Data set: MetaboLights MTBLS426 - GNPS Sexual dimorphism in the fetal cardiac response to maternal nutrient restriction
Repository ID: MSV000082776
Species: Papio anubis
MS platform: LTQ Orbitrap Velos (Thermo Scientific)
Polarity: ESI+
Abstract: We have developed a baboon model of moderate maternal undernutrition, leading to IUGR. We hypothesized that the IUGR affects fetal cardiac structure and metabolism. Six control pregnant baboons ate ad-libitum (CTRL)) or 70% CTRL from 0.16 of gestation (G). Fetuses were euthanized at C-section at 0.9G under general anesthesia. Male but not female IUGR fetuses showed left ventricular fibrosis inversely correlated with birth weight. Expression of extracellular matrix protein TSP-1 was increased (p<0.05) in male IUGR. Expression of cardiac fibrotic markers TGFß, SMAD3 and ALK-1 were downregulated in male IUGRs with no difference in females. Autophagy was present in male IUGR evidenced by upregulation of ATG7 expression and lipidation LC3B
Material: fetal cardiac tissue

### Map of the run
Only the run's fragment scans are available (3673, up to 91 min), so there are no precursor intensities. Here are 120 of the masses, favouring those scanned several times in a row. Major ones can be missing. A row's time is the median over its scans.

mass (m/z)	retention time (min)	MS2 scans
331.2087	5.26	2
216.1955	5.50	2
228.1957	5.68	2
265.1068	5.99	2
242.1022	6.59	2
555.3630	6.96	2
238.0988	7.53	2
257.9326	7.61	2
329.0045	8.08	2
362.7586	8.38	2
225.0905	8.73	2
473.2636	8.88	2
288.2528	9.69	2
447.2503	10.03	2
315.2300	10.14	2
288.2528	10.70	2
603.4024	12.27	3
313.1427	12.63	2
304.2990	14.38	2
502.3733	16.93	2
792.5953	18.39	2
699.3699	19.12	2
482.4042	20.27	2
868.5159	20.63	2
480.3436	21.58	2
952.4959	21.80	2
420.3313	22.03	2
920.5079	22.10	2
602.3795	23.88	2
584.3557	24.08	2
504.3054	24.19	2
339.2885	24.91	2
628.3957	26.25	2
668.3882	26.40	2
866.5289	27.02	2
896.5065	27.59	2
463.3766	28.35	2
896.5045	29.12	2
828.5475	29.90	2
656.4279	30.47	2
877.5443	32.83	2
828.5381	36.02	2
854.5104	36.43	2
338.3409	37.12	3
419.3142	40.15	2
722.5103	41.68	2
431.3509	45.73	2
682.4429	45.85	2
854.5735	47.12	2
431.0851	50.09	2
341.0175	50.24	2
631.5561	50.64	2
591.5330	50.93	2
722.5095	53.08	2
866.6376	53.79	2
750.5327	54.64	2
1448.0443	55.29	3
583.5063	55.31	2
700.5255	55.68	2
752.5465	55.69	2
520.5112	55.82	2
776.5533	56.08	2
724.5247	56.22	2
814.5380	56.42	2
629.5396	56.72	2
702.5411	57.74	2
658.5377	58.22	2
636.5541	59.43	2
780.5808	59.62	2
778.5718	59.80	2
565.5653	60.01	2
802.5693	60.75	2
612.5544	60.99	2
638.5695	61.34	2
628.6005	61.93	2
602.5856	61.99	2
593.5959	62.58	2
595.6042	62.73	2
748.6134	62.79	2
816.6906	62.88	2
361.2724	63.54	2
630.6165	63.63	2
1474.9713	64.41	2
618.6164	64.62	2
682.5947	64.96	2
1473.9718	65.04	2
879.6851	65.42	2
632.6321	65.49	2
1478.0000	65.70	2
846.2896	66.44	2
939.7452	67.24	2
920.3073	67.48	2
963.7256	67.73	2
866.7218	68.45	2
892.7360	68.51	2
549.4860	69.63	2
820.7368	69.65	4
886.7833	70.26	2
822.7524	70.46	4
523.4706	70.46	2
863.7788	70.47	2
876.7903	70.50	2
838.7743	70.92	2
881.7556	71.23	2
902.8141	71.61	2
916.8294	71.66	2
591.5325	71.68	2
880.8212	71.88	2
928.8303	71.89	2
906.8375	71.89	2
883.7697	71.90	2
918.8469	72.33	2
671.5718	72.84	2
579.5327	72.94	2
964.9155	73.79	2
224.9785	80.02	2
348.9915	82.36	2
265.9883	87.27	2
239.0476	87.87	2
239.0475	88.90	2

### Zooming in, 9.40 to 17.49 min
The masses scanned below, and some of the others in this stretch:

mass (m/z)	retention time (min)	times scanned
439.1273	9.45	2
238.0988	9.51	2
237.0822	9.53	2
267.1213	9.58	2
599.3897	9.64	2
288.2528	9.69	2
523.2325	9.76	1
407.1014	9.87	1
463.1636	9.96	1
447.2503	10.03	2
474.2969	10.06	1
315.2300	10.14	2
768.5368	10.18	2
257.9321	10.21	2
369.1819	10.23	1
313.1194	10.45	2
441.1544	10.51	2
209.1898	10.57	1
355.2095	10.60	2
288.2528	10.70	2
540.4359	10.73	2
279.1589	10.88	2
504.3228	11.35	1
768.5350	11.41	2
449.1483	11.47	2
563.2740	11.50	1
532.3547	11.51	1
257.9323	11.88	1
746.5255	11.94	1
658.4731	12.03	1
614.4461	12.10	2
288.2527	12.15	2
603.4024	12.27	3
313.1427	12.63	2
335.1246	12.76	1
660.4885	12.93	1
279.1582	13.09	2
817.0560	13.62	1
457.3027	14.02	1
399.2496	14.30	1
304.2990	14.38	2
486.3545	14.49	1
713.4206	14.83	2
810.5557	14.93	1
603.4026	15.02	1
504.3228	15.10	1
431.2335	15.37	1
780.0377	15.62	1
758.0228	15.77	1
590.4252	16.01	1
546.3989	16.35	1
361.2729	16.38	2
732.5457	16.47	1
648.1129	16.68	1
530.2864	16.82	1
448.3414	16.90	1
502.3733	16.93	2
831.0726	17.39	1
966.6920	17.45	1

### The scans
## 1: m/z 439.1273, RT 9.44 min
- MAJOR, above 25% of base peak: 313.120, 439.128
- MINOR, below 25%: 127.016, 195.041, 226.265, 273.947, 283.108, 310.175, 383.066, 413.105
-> Candidate ion formulas, none certain: C24H24O6P+ 0.17. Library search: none.

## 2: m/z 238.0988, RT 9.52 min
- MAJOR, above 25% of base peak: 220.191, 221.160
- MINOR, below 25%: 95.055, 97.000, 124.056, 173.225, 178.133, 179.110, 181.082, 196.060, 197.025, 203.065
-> Ion formula C13H17ClNO+; adduct and structure open. This scan alone may not settle the call. Much of the strong signal is not assigned to this ion.

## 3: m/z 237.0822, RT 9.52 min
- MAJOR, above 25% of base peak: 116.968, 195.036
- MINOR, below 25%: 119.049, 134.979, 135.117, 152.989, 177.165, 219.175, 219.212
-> Reads as inorganic or metal-containing ion.

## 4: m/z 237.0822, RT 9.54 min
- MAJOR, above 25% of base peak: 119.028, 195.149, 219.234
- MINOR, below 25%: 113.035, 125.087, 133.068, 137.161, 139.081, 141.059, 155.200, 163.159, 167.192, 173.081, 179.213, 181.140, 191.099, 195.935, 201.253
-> Reads as inorganic or metal-containing ion. This scan alone may not settle the call.

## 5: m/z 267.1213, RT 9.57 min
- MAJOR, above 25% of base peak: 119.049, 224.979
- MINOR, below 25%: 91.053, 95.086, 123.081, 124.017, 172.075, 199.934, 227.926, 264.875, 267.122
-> Low-mass fragments fit 95.086 C7H11+, 91.053 C7H7+. No confident formula. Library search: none.

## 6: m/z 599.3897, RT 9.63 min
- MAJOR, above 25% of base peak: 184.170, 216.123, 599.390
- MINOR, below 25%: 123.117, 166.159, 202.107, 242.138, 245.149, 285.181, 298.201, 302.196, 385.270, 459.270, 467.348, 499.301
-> Low-mass fragments fit 166.159 C11H20N+, 123.117 C9H15+. Candidate ion formulas, none certain: C31H55N2O9+ 0.16. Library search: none.

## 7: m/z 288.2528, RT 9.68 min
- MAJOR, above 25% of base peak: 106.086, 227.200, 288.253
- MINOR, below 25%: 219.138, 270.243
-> [M+H]+ of C16H33NO3; probably Lauryl diethanolamide, CCCCCCCCCCCC(=O)N(CCO)CCO or a near isomer. Likely class: Fatty Acyls.
Structure candidates for C16H33NO3 [M+H]+, most likely first:
  Lauryl diethanolamide, CCCCCCCCCCCC(=O)N(CCO)CCO: 0.45
  not listed: 0.55
Annotated peaks:
  m/z 106.086 C4H12NO2+
  m/z 227.200 C14H27O2+ (C2H7NO lost)
  m/z 270.243 C16H32NO2+ (H2O lost)
  m/z 288.253 C16H34NO3+ precursor

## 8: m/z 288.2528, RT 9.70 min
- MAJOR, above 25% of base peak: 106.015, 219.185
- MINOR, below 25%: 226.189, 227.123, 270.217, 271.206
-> Ion formula probably C16H34NO3+. Much of the strong signal is not assigned to this ion.

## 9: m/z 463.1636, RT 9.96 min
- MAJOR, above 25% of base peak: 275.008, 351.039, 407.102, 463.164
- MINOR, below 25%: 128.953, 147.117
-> Neutral losses: C4H8 to 407.102. Candidate ion formulas, none certain: C29H23N2O4+ 0.58; C21H27N4O6S+ 0.21; C17H33N2NaO7PS+ 0.13. The first would be C29H22N2O4 as [M+H]+. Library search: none.

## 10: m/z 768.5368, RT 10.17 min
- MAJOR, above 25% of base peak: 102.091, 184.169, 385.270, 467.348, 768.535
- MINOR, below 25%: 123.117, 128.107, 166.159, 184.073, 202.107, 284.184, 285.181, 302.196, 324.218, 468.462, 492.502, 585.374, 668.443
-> Low-mass fragments fit 166.159 C11H20N+, 123.117 C9H15+. No confident formula. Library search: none.

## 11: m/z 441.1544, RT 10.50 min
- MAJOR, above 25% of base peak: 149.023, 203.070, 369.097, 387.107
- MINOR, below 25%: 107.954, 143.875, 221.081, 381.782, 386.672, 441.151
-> Ion formula probably C24H25O8+. Likely class: Benzene and substituted derivatives.
Annotated peaks:
  m/z 149.023 C8H5O3+
  m/z 203.070 C12H11O3+
  m/z 221.081 C12H13O4+
  m/z 369.097 C20H17O7+ (C4H8O lost)
  m/z 387.107 C20H19O8+ (C4H6 lost)
  m/z 441.151 C24H25O8+ precursor

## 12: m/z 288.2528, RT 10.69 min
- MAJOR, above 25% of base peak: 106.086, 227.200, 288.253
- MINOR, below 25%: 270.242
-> [M+H]+ of C16H33NO3; probably Lauryl diethanolamide, CCCCCCCCCCCC(=O)N(CCO)CCO or a near isomer. Likely class: Fatty Acyls.
Structure candidates for C16H33NO3 [M+H]+, most likely first:
  Lauryl diethanolamide, CCCCCCCCCCCC(=O)N(CCO)CCO: 0.45
  not listed: 0.55
Annotated peaks:
  m/z 106.086 C4H12NO2+
  m/z 227.200 C14H27O2+ (C2H7NO lost)
  m/z 270.242 C16H32NO2+ (H2O lost)
  m/z 288.253 C16H34NO3+ precursor

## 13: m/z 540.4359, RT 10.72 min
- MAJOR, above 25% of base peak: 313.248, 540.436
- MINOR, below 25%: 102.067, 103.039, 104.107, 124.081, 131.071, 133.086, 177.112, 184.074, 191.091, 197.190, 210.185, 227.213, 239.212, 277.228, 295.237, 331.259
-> Low-mass fragments fit 133.086 C6H13O3+, 131.071 C6H11O3+, 103.039 C4H7O3+. Candidate ion formulas, none certain: C30H58N3O5+ 0.24. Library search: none.

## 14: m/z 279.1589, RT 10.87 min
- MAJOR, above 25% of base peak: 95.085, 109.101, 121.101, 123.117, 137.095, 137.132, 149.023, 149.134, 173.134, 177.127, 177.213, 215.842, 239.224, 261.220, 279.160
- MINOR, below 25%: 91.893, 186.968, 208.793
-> Ion C16H23O4+, likely [M+H]+ of C16H22O4; structure open. Likely class: Benzene and substituted derivatives.
Annotated peaks:
  m/z 95.085 C7H11+
  m/z 109.101 C8H13+
  m/z 121.101 C9H13+
  m/z 123.117 C9H15+
  m/z 137.095 C9H13O+
  m/z 137.132 C10H17+
  m/z 149.023 C8H5O3+
  m/z 177.127 C12H17O+
  m/z 279.160 C16H23O4+ precursor

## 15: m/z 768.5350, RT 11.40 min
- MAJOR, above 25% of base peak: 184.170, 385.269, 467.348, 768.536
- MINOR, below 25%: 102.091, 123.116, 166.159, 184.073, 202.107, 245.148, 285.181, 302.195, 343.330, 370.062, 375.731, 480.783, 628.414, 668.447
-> Low-mass fragments fit 166.159 C11H20N+, 123.116 C9H15+. No confident formula. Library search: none.

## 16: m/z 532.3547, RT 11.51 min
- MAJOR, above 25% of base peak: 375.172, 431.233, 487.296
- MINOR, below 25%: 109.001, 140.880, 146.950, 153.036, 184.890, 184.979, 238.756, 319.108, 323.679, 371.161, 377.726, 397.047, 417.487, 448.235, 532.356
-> Candidate ion formulas, none certain: C31H51NO4P+ 0.10. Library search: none.

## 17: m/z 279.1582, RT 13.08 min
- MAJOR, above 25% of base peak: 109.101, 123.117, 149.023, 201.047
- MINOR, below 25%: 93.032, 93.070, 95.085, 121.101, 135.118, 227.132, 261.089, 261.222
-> Ion C16H23O4+, likely [M+H]+ of C16H22O4; structure open. Likely class: Benzene and substituted derivatives.
Annotated peaks:
  m/z 93.032 C6H5O+
  m/z 93.070 C7H9+
  m/z 95.085 C7H11+
  m/z 109.101 C8H13+
  m/z 121.101 C9H13+
  m/z 123.117 C9H15+
  m/z 135.118 C10H15+
  m/z 149.023 C8H5O3+

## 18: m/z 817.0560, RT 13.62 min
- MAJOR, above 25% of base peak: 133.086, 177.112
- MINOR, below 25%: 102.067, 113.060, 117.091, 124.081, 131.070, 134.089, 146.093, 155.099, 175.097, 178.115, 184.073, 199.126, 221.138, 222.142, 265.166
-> Low-mass fragments fit 133.086 C6H13O3+, 117.091 C6H13O2+. No confident formula. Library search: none.

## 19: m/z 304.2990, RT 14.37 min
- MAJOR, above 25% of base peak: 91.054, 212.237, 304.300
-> [M]+ of C21H38N: Benzododecinium, CCCCCCCCCCCC[N+](C)(C)Cc1ccccc1, or an isomer much like it. Likely class: Benzene and substituted derivatives.
Annotated peaks:
  m/z 91.054 C7H7+
  m/z 212.237 C14H30N+ (C7H8 lost)
  m/z 304.300 C21H38N+ precursor

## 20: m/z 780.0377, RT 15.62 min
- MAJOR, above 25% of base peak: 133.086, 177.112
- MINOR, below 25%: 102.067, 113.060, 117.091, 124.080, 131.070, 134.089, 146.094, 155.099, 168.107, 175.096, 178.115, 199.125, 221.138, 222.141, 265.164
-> Low-mass fragments fit 133.086 C6H13O3+, 131.070 C6H11O3+, 117.091 C6H13O2+. No confident formula. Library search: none.

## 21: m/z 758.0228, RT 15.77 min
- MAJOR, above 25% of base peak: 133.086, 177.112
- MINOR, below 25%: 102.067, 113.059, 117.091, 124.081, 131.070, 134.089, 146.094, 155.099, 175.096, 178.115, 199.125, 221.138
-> Low-mass fragments fit 133.086 C6H13O3+, 131.070 C6H11O3+. No confident formula. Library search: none.

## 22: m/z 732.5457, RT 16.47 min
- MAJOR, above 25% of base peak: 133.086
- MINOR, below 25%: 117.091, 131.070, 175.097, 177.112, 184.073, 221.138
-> Tentatively CCCCCCCCCCCCOCCOCCOCCOCCOCCOCCOCCOCCOCCOCCOCCOCCO or a related isomer (C36H74O13, [M+NH4]+). Likely class: Organooxygen compounds.
Annotated peaks:
  m/z 131.070 C6H11O3+
  m/z 133.086 C6H13O3+
  m/z 177.112 C8H17O4+

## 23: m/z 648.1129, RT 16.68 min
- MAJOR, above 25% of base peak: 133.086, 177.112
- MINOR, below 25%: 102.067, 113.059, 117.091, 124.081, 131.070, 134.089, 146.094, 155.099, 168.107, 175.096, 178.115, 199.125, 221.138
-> Low-mass fragments fit 133.086 C6H13O3+, 131.070 C6H11O3+. No confident formula. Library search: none.

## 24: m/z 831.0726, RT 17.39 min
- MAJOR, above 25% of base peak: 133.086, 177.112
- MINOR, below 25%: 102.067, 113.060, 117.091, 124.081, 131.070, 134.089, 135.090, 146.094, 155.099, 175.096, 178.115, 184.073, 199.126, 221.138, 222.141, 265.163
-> Low-mass fragments fit 133.086 C6H13O3+, 131.070 C6H11O3+, 117.091 C6H13O2+. No confident formula. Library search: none.

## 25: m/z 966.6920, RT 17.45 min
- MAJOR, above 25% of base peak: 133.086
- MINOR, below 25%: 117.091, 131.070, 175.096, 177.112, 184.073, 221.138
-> Low-mass fragments fit 133.086 C6H13O3+, 131.070 C6H11O3+. No confident formula. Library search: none.

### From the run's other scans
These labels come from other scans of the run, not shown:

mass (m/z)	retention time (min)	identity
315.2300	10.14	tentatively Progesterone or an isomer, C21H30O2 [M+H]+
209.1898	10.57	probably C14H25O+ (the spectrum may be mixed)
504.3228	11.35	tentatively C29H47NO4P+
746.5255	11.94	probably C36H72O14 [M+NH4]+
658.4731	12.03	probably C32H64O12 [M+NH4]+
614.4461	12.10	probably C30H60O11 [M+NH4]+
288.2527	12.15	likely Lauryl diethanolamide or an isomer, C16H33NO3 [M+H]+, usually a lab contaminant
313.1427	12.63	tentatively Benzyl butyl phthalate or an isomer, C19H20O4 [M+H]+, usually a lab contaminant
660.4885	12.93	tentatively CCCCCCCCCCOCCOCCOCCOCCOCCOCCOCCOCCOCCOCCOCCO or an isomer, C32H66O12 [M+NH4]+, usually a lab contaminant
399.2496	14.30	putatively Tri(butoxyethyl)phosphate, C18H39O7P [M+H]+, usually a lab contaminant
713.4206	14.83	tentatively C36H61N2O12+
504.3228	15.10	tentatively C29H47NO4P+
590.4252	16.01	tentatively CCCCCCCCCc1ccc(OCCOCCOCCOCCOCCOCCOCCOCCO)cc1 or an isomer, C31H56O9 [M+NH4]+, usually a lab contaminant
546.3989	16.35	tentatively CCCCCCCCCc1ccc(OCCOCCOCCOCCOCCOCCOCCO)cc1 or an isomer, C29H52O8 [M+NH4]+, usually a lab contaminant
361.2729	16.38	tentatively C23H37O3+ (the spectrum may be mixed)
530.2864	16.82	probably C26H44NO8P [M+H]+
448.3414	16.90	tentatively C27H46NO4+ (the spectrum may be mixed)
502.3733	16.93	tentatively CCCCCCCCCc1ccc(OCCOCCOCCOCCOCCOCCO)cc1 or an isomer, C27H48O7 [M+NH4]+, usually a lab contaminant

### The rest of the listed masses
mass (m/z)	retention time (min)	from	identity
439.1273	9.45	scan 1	unlabelled
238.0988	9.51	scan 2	probably C13H17ClNO+ (the spectrum may be mixed)
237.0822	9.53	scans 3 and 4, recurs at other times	probably an inorganic or metal-containing ion (perhaps background, or a peak's tail)
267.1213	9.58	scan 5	unlabelled
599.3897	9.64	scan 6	unlabelled
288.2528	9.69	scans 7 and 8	likely Lauryl diethanolamide or an isomer, C16H33NO3 [M+H]+, usually a lab contaminant
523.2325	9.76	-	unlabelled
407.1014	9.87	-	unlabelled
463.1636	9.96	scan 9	unlabelled
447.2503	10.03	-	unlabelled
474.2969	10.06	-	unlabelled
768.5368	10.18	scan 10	unlabelled
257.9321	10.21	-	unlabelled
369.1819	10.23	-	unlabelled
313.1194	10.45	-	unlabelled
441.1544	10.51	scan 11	tentatively C24H25O8+
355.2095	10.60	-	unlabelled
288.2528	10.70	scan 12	likely Lauryl diethanolamide or an isomer, C16H33NO3 [M+H]+, usually a lab contaminant
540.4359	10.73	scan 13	unlabelled
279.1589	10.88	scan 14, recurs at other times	probably C16H22O4 [M+H]+ (perhaps background, or a peak's tail)
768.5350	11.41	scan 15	unlabelled
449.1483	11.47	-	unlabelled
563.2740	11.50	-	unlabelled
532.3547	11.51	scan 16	unlabelled
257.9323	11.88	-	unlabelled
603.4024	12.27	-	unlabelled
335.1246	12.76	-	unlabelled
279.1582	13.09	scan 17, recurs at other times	probably C16H22O4 [M+H]+ (perhaps background, or a peak's tail)
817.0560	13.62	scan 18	unlabelled
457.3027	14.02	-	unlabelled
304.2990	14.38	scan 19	Benzododecinium or an isomer, C21H38N [M]+, usually a lab contaminant
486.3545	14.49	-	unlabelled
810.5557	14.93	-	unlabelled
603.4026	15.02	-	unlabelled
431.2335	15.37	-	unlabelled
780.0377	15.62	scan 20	unlabelled
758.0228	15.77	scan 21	unlabelled
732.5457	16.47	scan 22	tentatively CCCCCCCCCCCCOCCOCCOCCOCCOCCOCCOCCOCCOCCOCCOCCOCCO or an isomer, C36H74O13 [M+NH4]+, usually a lab contaminant
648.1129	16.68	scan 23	unlabelled
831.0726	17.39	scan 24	unlabelled
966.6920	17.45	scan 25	unlabelled